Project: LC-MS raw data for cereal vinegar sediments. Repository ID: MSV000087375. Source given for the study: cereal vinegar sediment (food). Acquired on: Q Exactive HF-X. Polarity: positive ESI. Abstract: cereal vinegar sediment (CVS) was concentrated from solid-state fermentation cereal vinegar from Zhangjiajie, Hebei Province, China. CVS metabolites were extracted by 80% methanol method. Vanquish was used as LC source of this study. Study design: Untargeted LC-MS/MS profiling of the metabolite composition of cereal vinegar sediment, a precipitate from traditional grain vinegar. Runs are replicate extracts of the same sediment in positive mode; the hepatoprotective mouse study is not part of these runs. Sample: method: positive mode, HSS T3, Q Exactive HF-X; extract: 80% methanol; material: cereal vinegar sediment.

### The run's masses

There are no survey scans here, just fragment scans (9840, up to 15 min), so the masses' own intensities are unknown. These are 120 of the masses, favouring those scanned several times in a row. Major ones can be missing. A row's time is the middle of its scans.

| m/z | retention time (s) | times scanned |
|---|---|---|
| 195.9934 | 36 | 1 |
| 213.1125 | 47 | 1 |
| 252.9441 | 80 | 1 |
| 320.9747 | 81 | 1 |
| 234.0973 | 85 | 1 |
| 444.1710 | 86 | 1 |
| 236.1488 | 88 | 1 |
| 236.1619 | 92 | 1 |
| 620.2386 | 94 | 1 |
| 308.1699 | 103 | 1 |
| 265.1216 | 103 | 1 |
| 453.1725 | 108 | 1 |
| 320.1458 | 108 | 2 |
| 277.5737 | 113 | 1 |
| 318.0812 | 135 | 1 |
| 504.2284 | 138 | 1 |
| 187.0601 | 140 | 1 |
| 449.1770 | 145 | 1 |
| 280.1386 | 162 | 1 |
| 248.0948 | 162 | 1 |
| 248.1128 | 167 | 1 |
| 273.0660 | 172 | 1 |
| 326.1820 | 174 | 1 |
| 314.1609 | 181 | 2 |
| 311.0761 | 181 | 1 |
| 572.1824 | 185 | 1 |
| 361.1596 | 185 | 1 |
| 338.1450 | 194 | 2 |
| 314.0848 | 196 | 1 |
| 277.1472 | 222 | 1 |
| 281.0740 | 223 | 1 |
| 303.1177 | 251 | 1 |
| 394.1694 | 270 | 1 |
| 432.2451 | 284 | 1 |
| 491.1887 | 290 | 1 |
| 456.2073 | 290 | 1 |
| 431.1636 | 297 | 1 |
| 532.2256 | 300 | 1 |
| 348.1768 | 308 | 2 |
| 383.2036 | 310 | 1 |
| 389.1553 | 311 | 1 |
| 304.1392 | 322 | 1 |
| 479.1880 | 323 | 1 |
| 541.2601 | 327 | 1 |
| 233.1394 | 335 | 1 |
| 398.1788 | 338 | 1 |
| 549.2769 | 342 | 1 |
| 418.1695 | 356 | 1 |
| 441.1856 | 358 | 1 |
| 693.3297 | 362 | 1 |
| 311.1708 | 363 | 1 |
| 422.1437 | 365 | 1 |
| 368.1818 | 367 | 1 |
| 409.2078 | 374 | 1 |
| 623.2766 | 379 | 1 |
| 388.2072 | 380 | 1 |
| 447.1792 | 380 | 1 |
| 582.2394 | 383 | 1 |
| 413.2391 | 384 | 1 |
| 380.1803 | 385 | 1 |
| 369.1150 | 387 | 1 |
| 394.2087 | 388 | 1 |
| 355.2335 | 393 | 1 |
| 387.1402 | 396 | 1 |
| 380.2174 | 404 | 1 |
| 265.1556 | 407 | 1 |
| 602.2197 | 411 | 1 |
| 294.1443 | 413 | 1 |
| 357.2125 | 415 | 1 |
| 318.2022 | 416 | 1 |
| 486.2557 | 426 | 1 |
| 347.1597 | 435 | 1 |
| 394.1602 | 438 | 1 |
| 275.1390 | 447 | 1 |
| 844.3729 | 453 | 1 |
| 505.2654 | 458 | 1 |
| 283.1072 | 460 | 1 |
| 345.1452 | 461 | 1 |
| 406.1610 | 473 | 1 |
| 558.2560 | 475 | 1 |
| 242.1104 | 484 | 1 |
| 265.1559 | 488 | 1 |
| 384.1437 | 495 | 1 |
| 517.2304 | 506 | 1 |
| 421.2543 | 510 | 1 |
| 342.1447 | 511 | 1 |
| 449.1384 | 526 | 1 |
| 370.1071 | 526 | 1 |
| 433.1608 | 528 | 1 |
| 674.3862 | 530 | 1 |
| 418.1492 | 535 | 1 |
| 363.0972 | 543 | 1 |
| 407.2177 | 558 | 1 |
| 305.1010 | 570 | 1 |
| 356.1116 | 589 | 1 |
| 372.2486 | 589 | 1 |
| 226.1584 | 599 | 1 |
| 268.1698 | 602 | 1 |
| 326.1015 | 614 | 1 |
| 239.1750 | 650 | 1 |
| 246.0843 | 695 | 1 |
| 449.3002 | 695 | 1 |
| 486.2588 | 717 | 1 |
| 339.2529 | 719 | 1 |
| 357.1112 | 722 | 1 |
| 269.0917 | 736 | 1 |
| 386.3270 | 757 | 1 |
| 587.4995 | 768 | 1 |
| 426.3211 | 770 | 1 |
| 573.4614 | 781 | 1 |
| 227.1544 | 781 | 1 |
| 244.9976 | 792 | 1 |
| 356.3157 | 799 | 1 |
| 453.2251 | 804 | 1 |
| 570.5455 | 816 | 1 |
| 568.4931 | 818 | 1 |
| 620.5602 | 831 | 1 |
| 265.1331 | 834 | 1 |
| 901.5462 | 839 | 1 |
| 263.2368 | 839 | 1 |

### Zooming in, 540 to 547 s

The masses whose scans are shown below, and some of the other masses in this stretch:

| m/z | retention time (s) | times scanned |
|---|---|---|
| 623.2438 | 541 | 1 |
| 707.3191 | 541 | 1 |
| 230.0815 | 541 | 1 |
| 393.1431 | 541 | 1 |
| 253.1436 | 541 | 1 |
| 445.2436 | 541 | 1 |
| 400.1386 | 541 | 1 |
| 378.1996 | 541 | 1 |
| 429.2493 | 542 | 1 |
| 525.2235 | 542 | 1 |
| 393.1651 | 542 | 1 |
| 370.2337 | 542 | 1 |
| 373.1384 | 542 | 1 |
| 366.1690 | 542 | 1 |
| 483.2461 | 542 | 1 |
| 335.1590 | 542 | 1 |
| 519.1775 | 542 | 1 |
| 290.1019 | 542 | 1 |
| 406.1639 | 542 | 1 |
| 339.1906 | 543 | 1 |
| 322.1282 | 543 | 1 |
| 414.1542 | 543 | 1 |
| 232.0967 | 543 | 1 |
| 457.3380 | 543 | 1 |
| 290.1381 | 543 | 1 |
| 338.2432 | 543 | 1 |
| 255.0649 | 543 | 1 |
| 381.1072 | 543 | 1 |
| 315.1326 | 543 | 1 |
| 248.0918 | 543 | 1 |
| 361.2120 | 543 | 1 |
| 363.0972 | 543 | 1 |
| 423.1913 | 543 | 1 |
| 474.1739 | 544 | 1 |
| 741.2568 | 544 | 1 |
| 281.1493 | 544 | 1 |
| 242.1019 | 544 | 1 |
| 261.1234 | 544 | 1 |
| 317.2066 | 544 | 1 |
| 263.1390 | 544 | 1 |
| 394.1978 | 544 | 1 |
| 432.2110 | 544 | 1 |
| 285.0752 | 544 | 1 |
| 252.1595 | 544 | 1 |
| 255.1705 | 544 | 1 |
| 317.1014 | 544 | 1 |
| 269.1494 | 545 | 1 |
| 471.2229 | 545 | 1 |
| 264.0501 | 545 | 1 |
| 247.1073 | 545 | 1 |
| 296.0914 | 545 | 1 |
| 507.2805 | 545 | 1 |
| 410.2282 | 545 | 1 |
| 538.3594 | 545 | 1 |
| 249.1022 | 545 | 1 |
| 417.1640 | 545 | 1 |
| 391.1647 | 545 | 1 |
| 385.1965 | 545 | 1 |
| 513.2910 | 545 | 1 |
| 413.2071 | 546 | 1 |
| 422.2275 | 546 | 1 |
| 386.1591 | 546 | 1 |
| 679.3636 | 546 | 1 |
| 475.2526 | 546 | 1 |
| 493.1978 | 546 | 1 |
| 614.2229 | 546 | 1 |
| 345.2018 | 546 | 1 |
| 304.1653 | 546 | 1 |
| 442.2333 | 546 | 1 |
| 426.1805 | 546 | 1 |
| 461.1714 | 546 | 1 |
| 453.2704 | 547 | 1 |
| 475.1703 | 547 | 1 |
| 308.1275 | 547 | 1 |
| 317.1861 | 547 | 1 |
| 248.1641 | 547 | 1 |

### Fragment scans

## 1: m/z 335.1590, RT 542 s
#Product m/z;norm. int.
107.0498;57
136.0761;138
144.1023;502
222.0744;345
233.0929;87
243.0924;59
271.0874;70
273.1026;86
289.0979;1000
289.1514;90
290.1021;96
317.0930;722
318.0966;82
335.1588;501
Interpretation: Fragments with one fitting formula: 144.1023 C7H14NO2+, 136.0761 C8H10NO+, 107.0498 C7H7O+.

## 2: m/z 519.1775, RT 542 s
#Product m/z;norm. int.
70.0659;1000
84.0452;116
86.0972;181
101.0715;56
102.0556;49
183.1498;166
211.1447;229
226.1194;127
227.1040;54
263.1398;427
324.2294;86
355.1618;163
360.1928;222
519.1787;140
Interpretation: Fragments with one fitting formula: 101.0715 C4H9N2O+, 86.0972 C5H12N+, 84.0452 C4H6NO+, 70.0659 C4H8N+. Commonly read as 86.0972 (leucine or isoleucine immonium), 70.0659 (proline immonium), though other structures fit.

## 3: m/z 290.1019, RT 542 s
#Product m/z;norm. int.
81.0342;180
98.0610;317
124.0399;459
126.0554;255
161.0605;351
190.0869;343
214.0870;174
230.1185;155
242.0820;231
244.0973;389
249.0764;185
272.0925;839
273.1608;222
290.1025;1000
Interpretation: Ion C15H16NO5+, likely [M+H]+ of C15H15NO5; structure open.
Peak formulas, by exact mass: 81.0342 = C5H5O+; 98.0610 = C5H8NO+; 124.0399 = C6H6NO2+; 126.0554 = C6H8NO2+; 161.0605 = C10H9O2+; 190.0869 = C11H12NO2+; 214.0870 = C13H12NO2+ loss of C2H4O3; 242.0820 = C14H12NO3+ loss of CH4O2; 244.0973 = C14H14NO3+ loss of CH2O2; 249.0764 = C13H13O5+ loss of C2H3N; 272.0925 = C15H14NO4+ loss of H2O; 290.1025 = C15H16NO5+ precursor

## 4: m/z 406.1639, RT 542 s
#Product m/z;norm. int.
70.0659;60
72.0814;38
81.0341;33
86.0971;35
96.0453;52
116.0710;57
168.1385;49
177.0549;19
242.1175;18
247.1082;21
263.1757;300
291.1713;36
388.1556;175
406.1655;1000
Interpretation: Losses from the precursor: H2O to 388.1556. Fragments with one fitting formula: 116.0710 C5H10NO2+, 96.0453 C5H6NO+, 86.0971 C5H12N+, 81.0341 C5H5O+, 72.0814 C4H10N+, 70.0659 C4H8N+. Commonly read as 70.0659 (proline immonium), though other structures fit. Ranked ion formulas (unconfirmed): C16H28N3O7S+ 0.45.

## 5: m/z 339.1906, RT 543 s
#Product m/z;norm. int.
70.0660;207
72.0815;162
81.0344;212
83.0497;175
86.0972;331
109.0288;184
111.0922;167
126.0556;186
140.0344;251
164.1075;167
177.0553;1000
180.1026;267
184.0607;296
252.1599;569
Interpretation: Ion formula probably C17H27N2O5+. The call may need more than this one scan.
Peak formulas, by exact mass: 70.0660 = C4H8N+; 72.0815 = C4H10N+; 81.0344 = C5H5O+; 83.0497 = C5H7O+; 86.0972 = C5H12N+; 109.0288 = C6H5O2+; 111.0922 = C6H11N2+; 126.0556 = C6H8NO2+; 140.0344 = C6H6NO3+; 164.1075 = C10H14NO+; 177.0553 = C10H9O3+; 180.1026 = C10H14NO2+; 184.0607 = C8H10NO4+; 252.1599 = C14H22NO3+ loss of C3H5NO2

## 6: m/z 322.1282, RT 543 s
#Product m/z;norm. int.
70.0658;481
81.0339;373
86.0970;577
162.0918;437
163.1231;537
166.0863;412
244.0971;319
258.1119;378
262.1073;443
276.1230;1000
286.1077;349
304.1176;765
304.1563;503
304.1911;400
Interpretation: Ion formula C16H20NO6+; adduct and structure open.
Peak formulas, by exact mass: 70.0658 = C4H8N+; 81.0339 = C5H5O+; 86.0970 = C5H12N+; 162.0918 = C10H12NO+; 166.0863 = C9H12NO2+; 244.0971 = C14H14NO3+ loss of C2H6O3; 258.1119 = C12H18O6+•; 286.1077 = C16H16NO4+ loss of 2 H2O

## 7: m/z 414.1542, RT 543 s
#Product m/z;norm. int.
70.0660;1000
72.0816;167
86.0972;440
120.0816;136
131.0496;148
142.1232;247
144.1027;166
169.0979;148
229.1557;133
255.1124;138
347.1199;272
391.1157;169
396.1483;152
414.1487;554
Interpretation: Fragments with one fitting formula: 169.0979 C8H13N2O2+, 144.1027 C7H14NO2+, 142.1232 C8H16NO+, 120.0816 C8H10N+, 86.0972 C5H12N+, 72.0816 C4H10N+, 70.0660 C4H8N+. Commonly read as 86.0972 (leucine or isoleucine immonium), 70.0660 (proline immonium), though other structures fit.

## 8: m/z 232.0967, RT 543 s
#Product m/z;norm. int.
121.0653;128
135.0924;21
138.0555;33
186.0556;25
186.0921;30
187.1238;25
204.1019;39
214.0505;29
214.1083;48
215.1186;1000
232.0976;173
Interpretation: Ion formula C13H14NO3+; adduct and structure open. A better scan would help confirm this. Much of the strong signal is not assigned to this ion.

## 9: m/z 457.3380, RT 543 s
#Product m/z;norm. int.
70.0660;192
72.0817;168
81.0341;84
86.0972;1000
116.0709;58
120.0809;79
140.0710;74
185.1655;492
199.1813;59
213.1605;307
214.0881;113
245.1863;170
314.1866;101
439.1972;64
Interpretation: Ion C23H45N4O5+, likely [M+H]+ of C23H44N4O5; structure open.
Peak formulas, by exact mass: 70.0660 = C4H8N+; 72.0817 = C4H10N+; 81.0341 = C5H5O+; 86.0972 = C5H12N+; 116.0709 = C5H10NO2+; 120.0809 = C8H10N+; 140.0710 = C7H10NO2+; 185.1655 = C10H21N2O+; 199.1813 = C11H23N2O+; 213.1605 = C11H21N2O2+; 214.0881 = C13H12NO2+; 245.1863 = C12H25N2O3+

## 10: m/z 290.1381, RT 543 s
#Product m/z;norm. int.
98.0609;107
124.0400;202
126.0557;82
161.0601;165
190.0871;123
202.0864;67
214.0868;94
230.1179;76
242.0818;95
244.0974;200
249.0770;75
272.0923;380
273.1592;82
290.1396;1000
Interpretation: Ion formula probably C16H20NO4+. A better scan would help confirm this.
Peak formulas, by exact mass: 98.0609 = C5H8NO+; 124.0400 = C6H6NO2+; 126.0557 = C6H8NO2+; 161.0601 = C10H9O2+; 190.0871 = C11H12NO2+; 202.0864 = C12H12NO2+ loss of C4H8O2; 214.0868 = C13H12NO2+ loss of C3H8O2; 230.1179 = C14H16NO2+ loss of C2H4O2; 242.0818 = C14H12NO3+; 244.0974 = C14H14NO3+ loss of C2H6O; 290.1396 = C16H20NO4+ precursor

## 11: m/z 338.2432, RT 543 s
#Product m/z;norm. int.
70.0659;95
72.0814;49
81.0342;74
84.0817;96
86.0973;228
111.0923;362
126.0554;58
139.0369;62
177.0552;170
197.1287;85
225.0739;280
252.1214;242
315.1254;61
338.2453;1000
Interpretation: Fragments with one fitting formula: 126.0554 C6H8NO2+, 111.0923 C6H11N2+, 86.0973 C5H12N+, 84.0817 C5H10N+, 81.0342 C5H5O+, 72.0814 C4H10N+, 70.0659 C4H8N+. Commonly read as 86.0973 (leucine or isoleucine immonium), 84.0817 (lysine or pipecolate immonium), 70.0659 (proline immonium), though other structures fit.

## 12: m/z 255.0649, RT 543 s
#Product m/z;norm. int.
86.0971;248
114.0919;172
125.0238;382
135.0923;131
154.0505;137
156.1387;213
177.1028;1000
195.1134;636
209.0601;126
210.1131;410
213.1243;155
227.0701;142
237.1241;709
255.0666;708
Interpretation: Reads as calcium adduct ion (CaC6H18N3O3Cl+).

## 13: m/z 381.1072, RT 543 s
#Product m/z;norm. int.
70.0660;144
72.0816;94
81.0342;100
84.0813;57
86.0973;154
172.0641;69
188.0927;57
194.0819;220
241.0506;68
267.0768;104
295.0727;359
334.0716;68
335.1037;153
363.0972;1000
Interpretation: Losses from the precursor: CH2O2 to 335.1037. Fragments with one fitting formula: 86.0973 C5H12N+, 84.0813 C5H10N+, 81.0342 C5H5O+, 72.0816 C4H10N+, 70.0660 C4H8N+. Commonly read as 86.0973 (leucine or isoleucine immonium), though other structures fit.

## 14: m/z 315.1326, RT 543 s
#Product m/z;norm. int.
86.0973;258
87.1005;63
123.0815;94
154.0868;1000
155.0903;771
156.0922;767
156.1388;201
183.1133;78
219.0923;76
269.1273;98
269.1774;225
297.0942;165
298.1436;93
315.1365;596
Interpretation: Fragments with one fitting formula: 156.1388 C9H18NO+, 154.0868 C8H12NO2+, 123.0815 C8H11O+, 86.0973 C5H12N+. Commonly read as 86.0973 (leucine or isoleucine immonium), though other structures fit.

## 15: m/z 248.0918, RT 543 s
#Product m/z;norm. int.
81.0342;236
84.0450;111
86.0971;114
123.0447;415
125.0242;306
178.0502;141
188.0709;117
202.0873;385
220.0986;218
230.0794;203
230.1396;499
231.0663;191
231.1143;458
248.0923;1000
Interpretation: Ion formula probably C13H14NO4+.
Peak formulas, by exact mass: 81.0342 = C5H5O+; 84.0450 = C4H6NO+; 123.0447 = C7H7O2+; 125.0242 = C6H5O3+; 178.0502 = C9H8NO3+ loss of C4H6O; 188.0709 = C11H10NO2+ loss of C2H4O2; 202.0873 = C12H12NO2+ loss of CH2O2; 220.0986 = C12H14NO3+ loss of CO; 231.0663 = C13H11O4+ loss of NH3; 248.0923 = C13H14NO4+ precursor

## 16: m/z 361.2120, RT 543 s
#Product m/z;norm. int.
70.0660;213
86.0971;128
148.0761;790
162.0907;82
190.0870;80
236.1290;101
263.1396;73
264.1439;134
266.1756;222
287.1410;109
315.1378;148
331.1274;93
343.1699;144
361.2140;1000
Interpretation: Ion formula probably C20H29N2O4+.
Peak formulas, by exact mass: 70.0660 = C4H8N+; 86.0971 = C5H12N+; 148.0761 = C9H10NO+; 190.0870 = C11H12NO2+; 236.1290 = C13H18NO3+; 263.1396 = C14H19N2O3+ loss of C6H10O; 266.1756 = C15H24NO3+ loss of C5H5NO; 287.1410 = C16H19N2O3+ loss of C4H10O; 361.2140 = C20H29N2O4+ precursor

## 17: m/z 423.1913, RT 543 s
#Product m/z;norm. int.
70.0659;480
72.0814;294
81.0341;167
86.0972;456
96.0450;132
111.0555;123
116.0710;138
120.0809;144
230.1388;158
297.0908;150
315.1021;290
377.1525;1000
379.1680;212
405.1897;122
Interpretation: Losses from the precursor: C2H6O to 377.1525. Fragments with one fitting formula: 120.0809 C8H10N+, 116.0710 C5H10NO2+, 111.0555 C5H7N2O+, 96.0450 C5H6NO+, 86.0972 C5H12N+, 81.0341 C5H5O+, 72.0814 C4H10N+, 70.0659 C4H8N+. Commonly read as 86.0972 (leucine or isoleucine immonium), 70.0659 (proline immonium), though other structures fit.

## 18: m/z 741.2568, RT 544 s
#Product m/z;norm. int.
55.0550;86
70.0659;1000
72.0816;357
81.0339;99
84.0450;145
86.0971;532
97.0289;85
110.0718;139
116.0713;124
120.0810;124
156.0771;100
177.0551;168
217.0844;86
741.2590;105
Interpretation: Fragments with one fitting formula: 156.0771 C6H10N3O2+, 120.0810 C8H10N+, 116.0713 C5H10NO2+, 110.0718 C5H8N3+, 97.0289 C5H5O2+, 86.0971 C5H12N+, 84.0450 C4H6NO+, 81.0339 C5H5O+, 72.0816 C4H10N+, 70.0659 C4H8N+, 55.0550 C4H7+. Commonly read as 86.0971 (leucine or isoleucine immonium), 70.0659 (proline immonium), though other structures fit.

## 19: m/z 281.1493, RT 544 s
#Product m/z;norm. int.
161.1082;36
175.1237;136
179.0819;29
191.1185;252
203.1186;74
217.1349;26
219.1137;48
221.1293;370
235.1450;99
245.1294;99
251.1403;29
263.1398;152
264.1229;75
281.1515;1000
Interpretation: Ion formula C14H21N2O4+; adduct and structure open.
Peak formulas, by exact mass: 161.1082 = C10H13N2+; 175.1237 = C11H15N2+; 179.0819 = C9H11N2O2+; 191.1185 = C11H15N2O+ loss of C3H6O3; 203.1186 = C12H15N2O+ loss of C2H6O3; 217.1349 = C13H17N2O+ loss of CH2O2 + H2O; 219.1137 = C12H15N2O2+ loss of C2H6O2; 221.1293 = C12H17N2O2+ loss of C2H4O2; 235.1450 = C13H19N2O2+ loss of CH2O2; 245.1294 = C14H17N2O2+ loss of 2 H2O; 251.1403 = C13H19N2O3+ loss of CH2O; 263.1398 = C14H19N2O3+ loss of H2O; 281.1515 = C14H21N2O4+ precursor

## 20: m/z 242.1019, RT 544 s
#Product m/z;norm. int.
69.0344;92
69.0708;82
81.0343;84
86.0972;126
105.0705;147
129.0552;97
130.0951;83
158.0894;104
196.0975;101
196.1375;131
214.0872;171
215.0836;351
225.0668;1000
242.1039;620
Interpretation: Ion formula probably C11H16NO5+.

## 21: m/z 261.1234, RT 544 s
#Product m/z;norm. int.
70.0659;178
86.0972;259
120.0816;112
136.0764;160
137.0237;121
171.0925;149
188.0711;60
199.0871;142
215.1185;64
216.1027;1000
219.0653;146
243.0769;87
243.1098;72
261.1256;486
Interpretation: Ion formula C14H17N2O3+; adduct and structure open.
Peak formulas, by exact mass: 70.0659 = C4H8N+; 86.0972 = C5H12N+; 120.0816 = C8H10N+; 136.0764 = C8H10NO+; 137.0237 = C7H5O3+; 171.0925 = C11H11N2+ loss of C3H6O3; 188.0711 = C11H10NO2+ loss of C3H7NO; 199.0871 = C12H11N2O+ loss of C2H6O2; 215.1185 = C13H15N2O+ loss of CH2O2; 216.1027 = C13H14NO2+ loss of CH3NO; 261.1256 = C14H17N2O3+ precursor

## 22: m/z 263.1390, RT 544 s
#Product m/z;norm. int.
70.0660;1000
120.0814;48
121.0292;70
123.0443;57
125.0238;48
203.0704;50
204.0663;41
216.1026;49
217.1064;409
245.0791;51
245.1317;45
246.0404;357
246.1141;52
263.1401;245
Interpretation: Ion C14H19N2O3+, likely [M+H]+ of C14H18N2O3; structure open.
Candidates for C14H18N2O3 [M+H]+, with the chance of each: Prolylyphenylalanine, O=C(O)C(Cc1ccccc1)NC(=O)C1CCCN1 0.21; other 0.79
Peak formulas, by exact mass: 70.0660 = C4H8N+; 120.0814 = C8H10N+; 121.0292 = C7H5O2+; 123.0443 = C7H7O2+; 125.0238 = C6H5O3+; 203.0704 = C12H11O3+ loss of C2H8N2; 204.0663 = C11H10NO3+ loss of C3H9N; 216.1026 = C13H14NO2+ loss of CH5NO; 246.1141 = C14H16NO3+ loss of NH3; 263.1401 = C14H19N2O3+ precursor

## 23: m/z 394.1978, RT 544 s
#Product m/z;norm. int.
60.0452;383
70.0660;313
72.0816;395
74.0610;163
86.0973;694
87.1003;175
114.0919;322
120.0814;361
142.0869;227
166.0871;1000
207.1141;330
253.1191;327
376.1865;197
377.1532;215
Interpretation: Ion C19H28N3O6+, likely [M+H]+ of C19H27N3O6; structure open.
Peak formulas, by exact mass: 60.0452 = C2H6NO+; 70.0660 = C4H8N+; 72.0816 = C4H10N+; 74.0610 = C3H8NO+; 86.0973 = C5H12N+; 114.0919 = C6H12NO+; 120.0814 = C8H10N+; 142.0869 = C7H12NO2+; 166.0871 = C9H12NO2+; 207.1141 = C11H15N2O2+; 253.1191 = C12H17N2O4+

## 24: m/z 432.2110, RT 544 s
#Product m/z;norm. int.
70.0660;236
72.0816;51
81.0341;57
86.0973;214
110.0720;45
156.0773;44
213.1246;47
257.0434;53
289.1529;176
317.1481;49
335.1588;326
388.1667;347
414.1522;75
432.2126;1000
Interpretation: Fragments with one fitting formula: 156.0773 C6H10N3O2+, 110.0720 C5H8N3+, 86.0973 C5H12N+, 81.0341 C5H5O+, 72.0816 C4H10N+, 70.0660 C4H8N+. Commonly read as 86.0973 (leucine or isoleucine immonium), 70.0660 (proline immonium), though other structures fit.

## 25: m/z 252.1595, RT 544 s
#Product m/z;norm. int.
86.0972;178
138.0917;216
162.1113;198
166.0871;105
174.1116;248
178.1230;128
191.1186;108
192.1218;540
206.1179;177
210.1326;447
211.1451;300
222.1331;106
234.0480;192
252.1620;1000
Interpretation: Ion formula probably C14H22NO3+. The call may need more than this one scan.

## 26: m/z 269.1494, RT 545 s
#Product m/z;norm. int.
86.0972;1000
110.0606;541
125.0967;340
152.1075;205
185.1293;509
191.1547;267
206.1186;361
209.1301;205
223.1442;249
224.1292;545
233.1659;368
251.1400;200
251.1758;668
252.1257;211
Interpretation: Ion formula C13H21N2O4+; adduct and structure open. Likely class: Carboxylic acids and derivatives. Possibly formed in the source.
Peak formulas, by exact mass: 86.0972 = C5H12N+; 110.0606 = C6H8NO+; 125.0967 = C8H13O+; 152.1075 = C9H14NO+; 185.1293 = C9H17N2O2+ loss of C4H4O2; 191.1547 = C12H19N2+ loss of CH2O4; 206.1186 = C12H16NO2+ loss of CH5NO2; 209.1301 = C11H17N2O2+ loss of C2H4O2; 223.1442 = C12H19N2O2+ loss of CH2O2; 224.1292 = C12H18NO3+ loss of CH3NO; 251.1400 = C13H19N2O3+ loss of H2O

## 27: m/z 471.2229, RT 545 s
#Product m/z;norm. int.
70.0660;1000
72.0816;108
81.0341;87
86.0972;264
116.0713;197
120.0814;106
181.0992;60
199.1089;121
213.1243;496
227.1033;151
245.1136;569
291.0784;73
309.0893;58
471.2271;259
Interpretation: Ion formula probably C24H31N4O6+.
Candidates for C24H30N4O6 [M+H]+, with the chance of each: O=C1CCC(C(=O)NC(Cc2ccccc2)C(=O)N2CCCC2C(=O)N2CCCC2C(=O)O)N1 (in silico) 0.13; other 0.87
Peak formulas, by exact mass: 70.0660 = C4H8N+; 72.0816 = C4H10N+; 81.0341 = C5H5O+; 86.0972 = C5H12N+; 116.0713 = C5H10NO2+; 120.0814 = C8H10N+; 199.1089 = C9H15N2O3+; 213.1243 = C10H17N2O3+; 227.1033 = C10H15N2O4+; 245.1136 = C10H17N2O5+; 309.0893 = C17H13N2O4+; 471.2271 = C24H31N4O6+ precursor

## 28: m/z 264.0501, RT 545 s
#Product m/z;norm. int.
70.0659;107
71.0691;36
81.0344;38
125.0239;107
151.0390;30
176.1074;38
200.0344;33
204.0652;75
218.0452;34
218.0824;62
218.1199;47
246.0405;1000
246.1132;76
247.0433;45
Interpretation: Ion C12H10NO6+, likely [M+H]+ of C12H9NO6; structure open.
Peak formulas, by exact mass: 125.0239 = C6H5O3+; 246.0405 = C12H8NO5+ loss of H2O

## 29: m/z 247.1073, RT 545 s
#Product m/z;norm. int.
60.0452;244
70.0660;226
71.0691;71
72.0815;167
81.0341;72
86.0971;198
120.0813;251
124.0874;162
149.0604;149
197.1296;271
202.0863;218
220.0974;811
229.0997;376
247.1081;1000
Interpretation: Ion formula C13H15N2O3+; adduct and structure open.
Peak formulas, by exact mass: 60.0452 = C2H6NO+; 70.0660 = C4H8N+; 72.0815 = C4H10N+; 81.0341 = C5H5O+; 120.0813 = C8H10N+; 149.0604 = C9H9O2+ loss of C4H6N2O; 202.0863 = C12H12NO2+ loss of CH3NO; 220.0974 = C12H14NO3+ loss of HCN; 247.1081 = C13H15N2O3+ precursor

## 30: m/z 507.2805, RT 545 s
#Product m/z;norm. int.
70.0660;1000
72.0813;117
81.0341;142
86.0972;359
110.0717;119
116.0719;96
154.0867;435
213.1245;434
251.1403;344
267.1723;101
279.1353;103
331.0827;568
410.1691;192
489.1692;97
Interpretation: Ion C25H39N4O7+, likely [M+H]+ of C25H38N4O7; structure open.
Peak formulas, by exact mass: 70.0660 = C4H8N+; 72.0813 = C4H10N+; 81.0341 = C5H5O+; 86.0972 = C5H12N+; 110.0717 = C5H8N3+; 116.0719 = C5H10NO2+; 154.0867 = C8H12NO2+; 213.1245 = C10H17N2O3+; 251.1403 = C13H19N2O3+; 267.1723 = C14H23N2O3+; 279.1353 = C14H19N2O4+

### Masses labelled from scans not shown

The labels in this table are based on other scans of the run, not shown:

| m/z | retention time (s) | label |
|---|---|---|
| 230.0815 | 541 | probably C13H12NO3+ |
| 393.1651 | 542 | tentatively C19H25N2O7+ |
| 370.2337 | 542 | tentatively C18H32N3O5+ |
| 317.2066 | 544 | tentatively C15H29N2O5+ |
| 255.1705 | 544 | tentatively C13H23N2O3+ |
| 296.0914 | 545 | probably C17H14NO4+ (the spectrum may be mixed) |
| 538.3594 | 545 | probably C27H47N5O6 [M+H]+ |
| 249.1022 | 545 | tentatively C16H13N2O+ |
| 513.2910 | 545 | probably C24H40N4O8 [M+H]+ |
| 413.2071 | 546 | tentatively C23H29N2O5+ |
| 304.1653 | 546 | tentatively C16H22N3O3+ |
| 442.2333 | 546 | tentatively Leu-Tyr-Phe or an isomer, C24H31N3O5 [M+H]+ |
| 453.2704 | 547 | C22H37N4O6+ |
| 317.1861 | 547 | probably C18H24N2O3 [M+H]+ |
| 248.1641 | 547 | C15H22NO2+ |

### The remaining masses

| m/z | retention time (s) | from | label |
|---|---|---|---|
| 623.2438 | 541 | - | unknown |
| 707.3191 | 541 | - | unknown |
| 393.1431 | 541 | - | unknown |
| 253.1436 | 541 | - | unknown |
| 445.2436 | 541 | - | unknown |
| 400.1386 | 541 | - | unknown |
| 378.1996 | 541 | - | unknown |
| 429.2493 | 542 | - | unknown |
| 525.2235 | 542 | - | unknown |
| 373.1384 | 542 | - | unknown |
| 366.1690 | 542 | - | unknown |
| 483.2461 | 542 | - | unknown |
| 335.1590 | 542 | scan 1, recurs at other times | unknown (perhaps background, or a peak's tail) |
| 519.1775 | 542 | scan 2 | unknown |
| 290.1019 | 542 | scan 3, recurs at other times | probably C15H15NO5 [M+H]+ (perhaps background, or a peak's tail) |
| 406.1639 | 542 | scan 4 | unknown |
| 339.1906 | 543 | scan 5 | tentatively C17H27N2O5+ |
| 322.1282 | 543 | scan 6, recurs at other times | C16H20NO6+ (perhaps background, or a peak's tail) |
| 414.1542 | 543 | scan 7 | unknown |
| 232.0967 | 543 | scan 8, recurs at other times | probably C13H14NO3+ (the spectrum may be mixed) (perhaps background, or a peak's tail) |
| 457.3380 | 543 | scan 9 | probably C23H44N4O5 [M+H]+ |
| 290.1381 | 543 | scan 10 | tentatively C16H20NO4+ |
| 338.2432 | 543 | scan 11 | unknown |
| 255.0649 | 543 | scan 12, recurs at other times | probably a calcium adduct ion (perhaps background, or a peak's tail) |
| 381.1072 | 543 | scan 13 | unknown |
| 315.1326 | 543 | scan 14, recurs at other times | unknown (perhaps background, or a peak's tail) |
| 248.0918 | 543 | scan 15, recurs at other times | tentatively C13H14NO4+ (perhaps background, or a peak's tail) |
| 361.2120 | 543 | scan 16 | tentatively C20H29N2O4+ |
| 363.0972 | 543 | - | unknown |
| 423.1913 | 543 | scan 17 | unknown |
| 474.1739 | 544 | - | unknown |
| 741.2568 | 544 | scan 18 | unknown |
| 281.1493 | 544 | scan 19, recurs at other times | C14H21N2O4+ (perhaps background, or a peak's tail) |
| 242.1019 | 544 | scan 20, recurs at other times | tentatively C11H16NO5+ (perhaps background, or a peak's tail) |
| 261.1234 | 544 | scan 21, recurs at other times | C14H17N2O3+ (perhaps background, or a peak's tail) |
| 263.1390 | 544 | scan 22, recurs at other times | probably C14H18N2O3 [M+H]+ (perhaps background, or a peak's tail) |
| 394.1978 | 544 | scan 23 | probably C19H27N3O6 [M+H]+ |
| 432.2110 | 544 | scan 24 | unknown |
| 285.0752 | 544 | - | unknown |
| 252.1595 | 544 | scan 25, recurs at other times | tentatively C14H22NO3+ (perhaps background, or a peak's tail) |
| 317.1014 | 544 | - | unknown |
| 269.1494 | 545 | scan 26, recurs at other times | C13H21N2O4+ (perhaps background, or a peak's tail) |
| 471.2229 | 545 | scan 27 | tentatively C24H31N4O6+ |
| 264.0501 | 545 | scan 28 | probably C12H9NO6 [M+H]+ |
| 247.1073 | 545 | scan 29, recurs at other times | C13H15N2O3+ (perhaps background, or a peak's tail) |
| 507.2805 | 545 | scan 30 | probably C25H38N4O7 [M+H]+ |
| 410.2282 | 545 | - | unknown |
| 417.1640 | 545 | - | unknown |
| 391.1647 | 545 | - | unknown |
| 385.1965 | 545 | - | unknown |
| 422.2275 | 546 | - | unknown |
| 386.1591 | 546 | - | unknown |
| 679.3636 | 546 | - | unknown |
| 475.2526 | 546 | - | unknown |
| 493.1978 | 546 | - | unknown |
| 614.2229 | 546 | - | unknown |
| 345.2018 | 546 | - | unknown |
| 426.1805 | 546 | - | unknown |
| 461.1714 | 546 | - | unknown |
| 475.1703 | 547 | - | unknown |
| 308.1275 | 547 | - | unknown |